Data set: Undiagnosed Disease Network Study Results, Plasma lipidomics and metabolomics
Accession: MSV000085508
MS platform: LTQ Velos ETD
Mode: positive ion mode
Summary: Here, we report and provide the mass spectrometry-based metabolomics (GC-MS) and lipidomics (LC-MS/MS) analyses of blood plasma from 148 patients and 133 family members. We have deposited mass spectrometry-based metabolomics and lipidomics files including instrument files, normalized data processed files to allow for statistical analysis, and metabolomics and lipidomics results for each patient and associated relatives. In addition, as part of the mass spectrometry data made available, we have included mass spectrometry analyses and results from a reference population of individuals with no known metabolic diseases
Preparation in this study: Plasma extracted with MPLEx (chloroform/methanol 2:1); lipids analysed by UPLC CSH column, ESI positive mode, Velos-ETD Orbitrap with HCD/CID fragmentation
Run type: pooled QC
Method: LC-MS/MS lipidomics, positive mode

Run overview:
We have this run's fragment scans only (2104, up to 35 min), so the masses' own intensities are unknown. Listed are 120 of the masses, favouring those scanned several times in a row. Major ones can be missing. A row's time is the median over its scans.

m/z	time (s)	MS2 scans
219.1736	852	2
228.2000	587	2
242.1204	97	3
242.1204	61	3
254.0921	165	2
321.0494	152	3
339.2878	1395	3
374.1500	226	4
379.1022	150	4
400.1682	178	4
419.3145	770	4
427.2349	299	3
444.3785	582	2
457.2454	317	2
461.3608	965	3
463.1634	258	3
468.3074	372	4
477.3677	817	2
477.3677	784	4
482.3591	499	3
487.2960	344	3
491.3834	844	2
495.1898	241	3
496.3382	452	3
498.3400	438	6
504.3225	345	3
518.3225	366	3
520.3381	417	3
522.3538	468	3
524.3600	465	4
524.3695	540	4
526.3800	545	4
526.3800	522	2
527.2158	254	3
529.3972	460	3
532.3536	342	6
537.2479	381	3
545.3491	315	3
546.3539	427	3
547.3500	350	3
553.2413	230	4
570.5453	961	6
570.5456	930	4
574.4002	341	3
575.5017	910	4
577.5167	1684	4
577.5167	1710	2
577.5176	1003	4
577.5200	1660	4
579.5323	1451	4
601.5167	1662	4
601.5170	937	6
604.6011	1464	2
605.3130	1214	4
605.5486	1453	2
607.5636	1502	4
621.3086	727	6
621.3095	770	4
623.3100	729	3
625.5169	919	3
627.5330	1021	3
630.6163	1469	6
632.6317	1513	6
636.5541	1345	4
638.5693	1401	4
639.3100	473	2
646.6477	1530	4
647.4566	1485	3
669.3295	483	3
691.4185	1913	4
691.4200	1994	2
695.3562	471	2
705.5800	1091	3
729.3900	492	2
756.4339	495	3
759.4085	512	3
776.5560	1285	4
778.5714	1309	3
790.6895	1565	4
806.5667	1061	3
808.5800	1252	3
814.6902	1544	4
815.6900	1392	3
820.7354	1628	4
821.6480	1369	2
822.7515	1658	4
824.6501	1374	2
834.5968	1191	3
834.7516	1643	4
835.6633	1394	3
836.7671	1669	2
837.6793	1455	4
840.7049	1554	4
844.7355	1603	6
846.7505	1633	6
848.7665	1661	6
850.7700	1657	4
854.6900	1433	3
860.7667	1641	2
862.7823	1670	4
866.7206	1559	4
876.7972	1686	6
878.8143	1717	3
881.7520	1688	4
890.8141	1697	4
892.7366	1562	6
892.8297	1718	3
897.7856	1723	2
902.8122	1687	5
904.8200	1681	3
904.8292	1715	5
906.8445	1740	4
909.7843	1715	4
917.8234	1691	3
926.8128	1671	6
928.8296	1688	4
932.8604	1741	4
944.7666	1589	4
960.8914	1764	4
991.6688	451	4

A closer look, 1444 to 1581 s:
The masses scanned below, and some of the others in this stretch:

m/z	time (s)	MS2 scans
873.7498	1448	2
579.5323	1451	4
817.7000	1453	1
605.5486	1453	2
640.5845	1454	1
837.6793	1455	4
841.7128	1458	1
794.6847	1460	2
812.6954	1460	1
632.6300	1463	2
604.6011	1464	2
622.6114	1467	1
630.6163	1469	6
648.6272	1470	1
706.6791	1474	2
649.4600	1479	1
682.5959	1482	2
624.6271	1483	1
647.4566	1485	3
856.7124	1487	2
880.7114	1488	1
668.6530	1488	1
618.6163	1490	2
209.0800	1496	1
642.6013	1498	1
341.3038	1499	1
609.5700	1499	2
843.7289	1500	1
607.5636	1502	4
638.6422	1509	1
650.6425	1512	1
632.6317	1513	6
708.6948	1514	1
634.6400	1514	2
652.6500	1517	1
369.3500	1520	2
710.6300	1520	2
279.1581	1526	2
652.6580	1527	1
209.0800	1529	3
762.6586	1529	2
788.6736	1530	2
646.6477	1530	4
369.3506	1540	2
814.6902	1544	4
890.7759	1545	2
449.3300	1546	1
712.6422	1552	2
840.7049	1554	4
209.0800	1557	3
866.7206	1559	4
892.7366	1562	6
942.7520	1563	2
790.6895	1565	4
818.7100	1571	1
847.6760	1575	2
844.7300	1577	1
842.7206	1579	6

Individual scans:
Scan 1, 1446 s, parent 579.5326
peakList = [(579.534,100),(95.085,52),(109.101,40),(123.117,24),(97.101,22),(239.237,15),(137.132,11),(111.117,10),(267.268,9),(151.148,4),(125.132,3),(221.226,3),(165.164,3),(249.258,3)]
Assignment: Composition C37H71O4+; not identified further. Likely class: Glycerolipids.
Peak formulas, by exact mass:
- m/z 95.085 C7H11+
- m/z 97.101 C7H13+
- m/z 109.101 C8H13+
- m/z 111.117 C8H15+
- m/z 123.117 C9H15+
- m/z 125.132 C9H17+
- m/z 137.132 C10H17+
- m/z 151.148 C11H19+
- m/z 165.164 C12H21+
- m/z 221.226 C16H29+
- m/z 239.237 C16H31O+
- m/z 249.258 C18H33+
- m/z 267.268 C18H35O+
- m/z 579.534 C37H71O4+ precursor

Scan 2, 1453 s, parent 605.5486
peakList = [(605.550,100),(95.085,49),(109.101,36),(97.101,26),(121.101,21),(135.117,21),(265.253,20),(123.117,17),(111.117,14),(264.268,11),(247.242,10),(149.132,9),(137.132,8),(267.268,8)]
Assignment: C39H73O4+; most likely C39H74O5 as [M+H-H2O]+. No structure assigned. Likely class: Glycerolipids.
Peak formulas, by exact mass:
- m/z 95.085 C7H11+
- m/z 97.101 C7H13+
- m/z 109.101 C8H13+
- m/z 111.117 C8H15+
- m/z 121.101 C9H13+
- m/z 123.117 C9H15+
- m/z 135.117 C10H15+
- m/z 137.132 C10H17+
- m/z 149.132 C11H17+
- m/z 247.242 C18H31+
- m/z 265.253 C18H33O+
- m/z 267.268 C18H35O+
- m/z 605.550 C39H73O4+ precursor

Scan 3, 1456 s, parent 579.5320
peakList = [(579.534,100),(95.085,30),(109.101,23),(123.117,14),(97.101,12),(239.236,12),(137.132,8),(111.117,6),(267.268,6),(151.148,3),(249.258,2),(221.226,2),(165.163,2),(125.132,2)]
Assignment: Composition C37H71O4+; not identified further. Likely class: Glycerolipids.
Peak formulas, by exact mass:
- m/z 95.085 C7H11+
- m/z 97.101 C7H13+
- m/z 109.101 C8H13+
- m/z 111.117 C8H15+
- m/z 123.117 C9H15+
- m/z 125.132 C9H17+
- m/z 137.132 C10H17+
- m/z 151.148 C11H19+
- m/z 165.163 C12H21+
- m/z 221.226 C16H29+
- m/z 239.236 C16H31O+
- m/z 249.258 C18H33+
- m/z 267.268 C18H35O+
- m/z 579.534 C37H71O4+ precursor

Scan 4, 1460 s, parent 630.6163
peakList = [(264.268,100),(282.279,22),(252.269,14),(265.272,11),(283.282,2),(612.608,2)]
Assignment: Cer 18:1;O2/24:1, C42H81NO3, [M+H-H2O]+; ceramide by its class-specific fragments.
Peak formulas, by exact mass:
- m/z 252.269 C17H34N+
- m/z 264.268 C18H34N+
- m/z 282.279 C18H36NO+

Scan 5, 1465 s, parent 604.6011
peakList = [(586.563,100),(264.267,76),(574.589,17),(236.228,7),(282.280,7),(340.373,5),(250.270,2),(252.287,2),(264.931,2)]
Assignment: The fragments point to ceramide: Cer 18:1;O2/22:0, C40H79NO3, [M+H-H2O]+. Double-bond positions are not determined.
Peak formulas, by exact mass:
- m/z 264.267 C18H34N+
- m/z 282.280 C18H36NO+
- m/z 574.589 C39H76NO+

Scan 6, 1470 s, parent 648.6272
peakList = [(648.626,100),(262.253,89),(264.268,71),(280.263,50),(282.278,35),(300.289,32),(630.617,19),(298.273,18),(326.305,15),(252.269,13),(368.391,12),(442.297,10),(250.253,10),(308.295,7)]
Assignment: Elutes with scan 4, and together they fit one molecule, C42H81NO3, as [M+H-H2O]+ there and [M+H]+ here. Fragments are those of a ceramide. Mass fits Cer 42:2;O2, C42H81NO3, as [M+H]+. Only the total of carbons and double bonds is known.
Peak formulas, by exact mass:
- m/z 250.253 C17H32N+
- m/z 262.253 C18H32N+
- m/z 264.268 C18H34N+
- m/z 280.263 C18H34NO+
- m/z 282.278 C18H36NO+
- m/z 298.273 C18H36NO2+
- m/z 300.289 C18H38NO2+
- m/z 308.295 C20H38NO+
- m/z 326.305 C20H40NO2+
- m/z 630.617 C42H80NO2+
- m/z 648.626 C42H82NO3+ precursor

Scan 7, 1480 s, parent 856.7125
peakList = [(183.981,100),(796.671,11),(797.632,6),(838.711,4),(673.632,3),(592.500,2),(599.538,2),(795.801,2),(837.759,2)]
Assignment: Best ion formula, uncertain: C50H99NO7P+. A better scan would help confirm this.

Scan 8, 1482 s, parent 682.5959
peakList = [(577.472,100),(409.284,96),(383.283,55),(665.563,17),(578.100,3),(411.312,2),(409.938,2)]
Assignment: Best ion formula, uncertain: C41H80NO6+. Much of the strong signal is not assigned to this ion.

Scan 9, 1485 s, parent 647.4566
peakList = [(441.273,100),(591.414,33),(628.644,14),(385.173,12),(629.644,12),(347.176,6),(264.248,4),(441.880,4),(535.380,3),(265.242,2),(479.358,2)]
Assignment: Composition C42H64O3P+; not identified further. A better scan would help confirm this.

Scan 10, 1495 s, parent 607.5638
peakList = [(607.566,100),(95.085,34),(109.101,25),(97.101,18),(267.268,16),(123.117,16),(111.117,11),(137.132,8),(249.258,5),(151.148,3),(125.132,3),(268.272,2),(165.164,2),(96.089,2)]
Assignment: Composition C39H75O4+; not identified further. Likely class: Glycerolipids.
Peak formulas, by exact mass:
- m/z 95.085 C7H11+
- m/z 97.101 C7H13+
- m/z 109.101 C8H13+
- m/z 111.117 C8H15+
- m/z 123.117 C9H15+
- m/z 125.132 C9H17+
- m/z 137.132 C10H17+
- m/z 151.148 C11H19+
- m/z 165.164 C12H21+
- m/z 249.258 C18H33+
- m/z 267.268 C18H35O+
- m/z 607.566 C39H75O4+ precursor

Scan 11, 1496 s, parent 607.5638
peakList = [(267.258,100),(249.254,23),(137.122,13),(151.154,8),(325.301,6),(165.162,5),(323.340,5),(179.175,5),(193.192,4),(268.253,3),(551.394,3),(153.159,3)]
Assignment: Composition C39H75O4+; not identified further. A better scan would help confirm this.

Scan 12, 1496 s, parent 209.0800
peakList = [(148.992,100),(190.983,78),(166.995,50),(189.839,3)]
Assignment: Composition C11H13O4+; not identified further. A better scan would help confirm this. Much of the strong signal is not assigned to this ion.

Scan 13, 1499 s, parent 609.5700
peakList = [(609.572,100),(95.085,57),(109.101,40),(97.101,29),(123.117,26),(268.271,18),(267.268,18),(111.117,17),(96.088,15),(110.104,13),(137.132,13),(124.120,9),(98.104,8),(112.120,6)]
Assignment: Candidate ion formulas, none certain: C41H73N2O+ 0.14. Low-mass fragments fit 137.132 C10H17+, 123.117 C9H15+, 111.117 C8H15+, 109.101 C8H13+, 97.101 C7H13+, 95.085 C7H11+.

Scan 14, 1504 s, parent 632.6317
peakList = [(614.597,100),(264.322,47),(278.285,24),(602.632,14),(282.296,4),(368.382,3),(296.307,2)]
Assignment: Best ion formula, uncertain: C42H82NO2+.
Peak formulas, by exact mass:
- m/z 614.597 C42H78O2+•

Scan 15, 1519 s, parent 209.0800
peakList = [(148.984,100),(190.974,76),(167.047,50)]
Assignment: Best ion formula, uncertain: C11H13O4+. A better scan would help confirm this. Much of the strong signal is not assigned to this ion.

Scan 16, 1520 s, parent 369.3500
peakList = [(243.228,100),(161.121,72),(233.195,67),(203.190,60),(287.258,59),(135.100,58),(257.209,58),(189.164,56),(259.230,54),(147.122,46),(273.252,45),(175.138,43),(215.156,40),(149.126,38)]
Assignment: Best ion formula, uncertain: C27H45+. A better scan would help confirm this. Much of the strong signal is not assigned to this ion.

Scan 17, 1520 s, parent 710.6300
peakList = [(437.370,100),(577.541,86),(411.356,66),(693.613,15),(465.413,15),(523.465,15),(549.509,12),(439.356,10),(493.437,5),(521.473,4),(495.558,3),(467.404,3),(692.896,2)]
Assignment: Composition C43H84NO6+; not identified further. A better scan would help confirm this.

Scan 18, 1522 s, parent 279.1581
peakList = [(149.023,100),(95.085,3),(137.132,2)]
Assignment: C16H23O4+; most likely C16H22O4 as [M+H]+. No structure assigned. Likely class: Benzene and substituted derivatives.
Peak formulas, by exact mass:
- m/z 149.023 C8H5O3+

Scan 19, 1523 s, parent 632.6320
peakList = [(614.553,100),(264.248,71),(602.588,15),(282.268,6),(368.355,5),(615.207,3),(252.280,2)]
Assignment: Composition C42H82NO2+; not identified further. A better scan would help confirm this. Much of the strong signal is not assigned to this ion.

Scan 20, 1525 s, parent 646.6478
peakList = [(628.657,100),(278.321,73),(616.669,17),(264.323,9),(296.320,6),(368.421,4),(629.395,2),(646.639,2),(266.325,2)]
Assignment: Composition C43H84NO2+; not identified further. A better scan would help confirm this. Much of the strong signal is not assigned to this ion.

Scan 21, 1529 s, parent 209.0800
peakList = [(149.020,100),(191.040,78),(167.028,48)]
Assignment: Best ion formula, uncertain: C11H13O4+. Much of the strong signal is not assigned to this ion.

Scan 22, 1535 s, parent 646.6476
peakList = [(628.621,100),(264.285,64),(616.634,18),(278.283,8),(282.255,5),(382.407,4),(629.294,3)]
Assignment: Composition C43H84NO2+; not identified further. A better scan would help confirm this.

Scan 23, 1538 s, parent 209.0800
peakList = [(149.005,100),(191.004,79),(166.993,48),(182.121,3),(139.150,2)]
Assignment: Composition C11H13O4+; not identified further. A better scan would help confirm this. Much of the strong signal is not assigned to this ion.

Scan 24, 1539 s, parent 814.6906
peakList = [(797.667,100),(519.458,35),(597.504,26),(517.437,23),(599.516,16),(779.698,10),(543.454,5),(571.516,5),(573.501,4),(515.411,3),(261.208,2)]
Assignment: Composition C51H92NO6+; not identified further.

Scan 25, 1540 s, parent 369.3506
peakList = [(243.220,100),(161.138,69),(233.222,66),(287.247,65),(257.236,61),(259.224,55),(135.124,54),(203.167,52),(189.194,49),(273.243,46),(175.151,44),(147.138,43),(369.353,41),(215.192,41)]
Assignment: Composition C27H45+; not identified further. A better scan would help confirm this. Much of the strong signal is not assigned to this ion.

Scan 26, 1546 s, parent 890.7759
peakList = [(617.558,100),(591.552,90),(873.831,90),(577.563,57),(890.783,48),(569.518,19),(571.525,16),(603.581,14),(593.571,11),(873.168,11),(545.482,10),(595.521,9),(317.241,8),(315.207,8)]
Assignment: Best ion formula, uncertain: C55H104NO7+. A better scan would help confirm this.

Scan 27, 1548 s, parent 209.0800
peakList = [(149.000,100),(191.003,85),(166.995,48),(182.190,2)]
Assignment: Best ion formula, uncertain: C11H13O4+. A better scan would help confirm this. Much of the strong signal is not assigned to this ion.

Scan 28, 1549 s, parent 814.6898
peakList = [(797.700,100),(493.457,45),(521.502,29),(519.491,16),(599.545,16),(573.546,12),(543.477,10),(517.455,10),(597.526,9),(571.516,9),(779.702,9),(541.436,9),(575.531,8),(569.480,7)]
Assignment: Best ion formula, uncertain: C51H92NO6+. A better scan would help confirm this.

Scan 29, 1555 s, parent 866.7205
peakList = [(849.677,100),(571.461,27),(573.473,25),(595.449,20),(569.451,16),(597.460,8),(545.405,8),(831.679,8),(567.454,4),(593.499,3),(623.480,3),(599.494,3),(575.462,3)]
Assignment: Best ion formula, uncertain: C55H96NO6+.

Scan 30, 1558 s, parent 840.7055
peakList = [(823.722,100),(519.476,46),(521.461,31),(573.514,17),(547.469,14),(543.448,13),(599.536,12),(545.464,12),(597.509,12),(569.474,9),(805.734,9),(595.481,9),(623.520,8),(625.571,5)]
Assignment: Best ion formula, uncertain: C53H94NO6+.

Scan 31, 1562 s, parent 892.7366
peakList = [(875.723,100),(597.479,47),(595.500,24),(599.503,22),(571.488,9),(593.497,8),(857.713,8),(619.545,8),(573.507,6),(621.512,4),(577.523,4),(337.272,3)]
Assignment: Composition C57H98NO6+; not identified further.

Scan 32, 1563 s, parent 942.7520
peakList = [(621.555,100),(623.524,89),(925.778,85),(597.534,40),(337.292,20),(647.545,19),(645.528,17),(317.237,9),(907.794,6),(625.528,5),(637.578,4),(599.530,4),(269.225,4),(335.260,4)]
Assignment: Best ion formula, uncertain: C61H100NO6+.

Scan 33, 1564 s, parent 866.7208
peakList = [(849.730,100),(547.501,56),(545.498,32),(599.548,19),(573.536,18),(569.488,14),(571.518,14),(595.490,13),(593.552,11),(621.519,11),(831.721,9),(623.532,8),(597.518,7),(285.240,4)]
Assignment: Best ion formula, uncertain: C55H96NO6+.

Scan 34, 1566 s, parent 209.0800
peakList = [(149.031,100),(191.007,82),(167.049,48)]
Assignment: Best ion formula, uncertain: C11H13O4+. Much of the strong signal is not assigned to this ion.

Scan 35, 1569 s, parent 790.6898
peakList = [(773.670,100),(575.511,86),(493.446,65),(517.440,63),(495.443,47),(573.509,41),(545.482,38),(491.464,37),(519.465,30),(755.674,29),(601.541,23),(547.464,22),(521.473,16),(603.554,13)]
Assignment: Composition C49H92NO6+; not identified further. A better scan would help confirm this.

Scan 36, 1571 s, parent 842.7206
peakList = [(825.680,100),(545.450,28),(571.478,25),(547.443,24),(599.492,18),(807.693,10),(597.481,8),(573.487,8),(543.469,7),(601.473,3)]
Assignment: Composition C53H96NO6+; not identified further.

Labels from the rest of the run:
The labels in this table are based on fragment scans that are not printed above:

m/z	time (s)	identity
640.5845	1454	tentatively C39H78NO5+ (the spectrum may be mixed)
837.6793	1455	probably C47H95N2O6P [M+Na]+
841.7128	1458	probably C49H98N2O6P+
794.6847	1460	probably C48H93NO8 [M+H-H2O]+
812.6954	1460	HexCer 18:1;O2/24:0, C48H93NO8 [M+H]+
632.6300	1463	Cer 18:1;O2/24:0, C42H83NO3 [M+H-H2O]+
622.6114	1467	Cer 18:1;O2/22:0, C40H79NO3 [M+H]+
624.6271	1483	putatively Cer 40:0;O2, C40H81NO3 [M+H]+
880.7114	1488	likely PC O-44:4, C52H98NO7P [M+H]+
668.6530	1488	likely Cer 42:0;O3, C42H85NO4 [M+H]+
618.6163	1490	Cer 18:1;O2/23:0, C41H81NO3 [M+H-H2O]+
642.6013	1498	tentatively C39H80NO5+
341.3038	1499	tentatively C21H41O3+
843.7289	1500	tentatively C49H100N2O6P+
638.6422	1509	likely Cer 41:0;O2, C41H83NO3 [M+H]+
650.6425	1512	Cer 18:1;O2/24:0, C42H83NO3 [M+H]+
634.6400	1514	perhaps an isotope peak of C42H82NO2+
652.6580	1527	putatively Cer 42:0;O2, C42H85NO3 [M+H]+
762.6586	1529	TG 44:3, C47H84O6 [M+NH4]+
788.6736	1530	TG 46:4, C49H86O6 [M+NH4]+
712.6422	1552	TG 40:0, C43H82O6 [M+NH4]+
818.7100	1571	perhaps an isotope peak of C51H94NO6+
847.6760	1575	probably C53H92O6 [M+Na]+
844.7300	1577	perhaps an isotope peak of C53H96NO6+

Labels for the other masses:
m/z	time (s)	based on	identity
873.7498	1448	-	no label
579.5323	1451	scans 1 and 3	C37H71O4+
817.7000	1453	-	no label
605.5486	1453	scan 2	probably C39H74O5 [M+H-H2O]+
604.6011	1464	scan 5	Cer 18:1;O2/22:0, C40H79NO3 [M+H-H2O]+
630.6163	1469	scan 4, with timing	probably [M+H-H2O]+ of the molecule that gives 648.6272 (Cer 42:2;O2)
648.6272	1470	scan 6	Cer 42:2;O2, C42H81NO3 [M+H]+
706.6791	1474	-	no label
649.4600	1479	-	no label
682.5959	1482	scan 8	tentatively C41H80NO6+ (the spectrum may be mixed)
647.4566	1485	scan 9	probably C42H64O3P+
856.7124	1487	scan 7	tentatively C50H99NO7P+
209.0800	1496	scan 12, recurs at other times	probably C11H13O4+ (the spectrum may be mixed) (perhaps background, or a peak's tail)
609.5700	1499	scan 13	no label
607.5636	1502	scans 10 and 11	C39H75O4+
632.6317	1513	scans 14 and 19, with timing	probably [M+H-H2O]+ of the molecule that gives 650.6425 (Cer 18:1;O2/24:0)
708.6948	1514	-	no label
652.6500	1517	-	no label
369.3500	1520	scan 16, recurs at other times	tentatively C27H45+ (the spectrum may be mixed) (perhaps background, or a peak's tail)
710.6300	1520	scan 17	probably C43H84NO6+
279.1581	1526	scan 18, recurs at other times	probably C16H22O4 [M+H]+ (perhaps background, or a peak's tail)
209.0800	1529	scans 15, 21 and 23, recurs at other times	tentatively C11H13O4+ (the spectrum may be mixed) (perhaps background, or a peak's tail)
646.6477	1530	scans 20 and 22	probably C43H84NO2+ (the spectrum may be mixed)
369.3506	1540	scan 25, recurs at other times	probably C27H45+ (the spectrum may be mixed) (perhaps background, or a peak's tail)
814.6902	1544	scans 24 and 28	probably C51H92NO6+
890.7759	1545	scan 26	tentatively C55H104NO7+
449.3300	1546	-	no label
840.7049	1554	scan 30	tentatively C53H94NO6+
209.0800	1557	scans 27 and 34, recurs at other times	tentatively C11H13O4+ (the spectrum may be mixed) (perhaps background, or a peak's tail)
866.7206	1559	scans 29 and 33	tentatively C55H96NO6+
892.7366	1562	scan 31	probably C57H98NO6+
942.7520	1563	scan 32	tentatively C61H100NO6+
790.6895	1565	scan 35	probably C49H92NO6+
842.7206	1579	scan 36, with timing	probably [M+NH4]+ of the molecule that gives 847.6760 (C53H92O6)

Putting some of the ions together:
- At 1470 s, 2 masses probably come from one molecule, Cer 42:2;O2 (C42H81NO3): 648.6272 [M+H]+ and 630.6163 [M+H-H2O]+.
- At 1512 s, 2 masses probably come from one molecule, Cer 18:1;O2/24:0 (C42H83NO3): 650.6425 [M+H]+ and 632.6317 [M+H-H2O]+.
- At 1575 s, 2 masses probably come from one molecule, C53H92O6: 847.6760 [M+Na]+ and 842.7206 [M+NH4]+.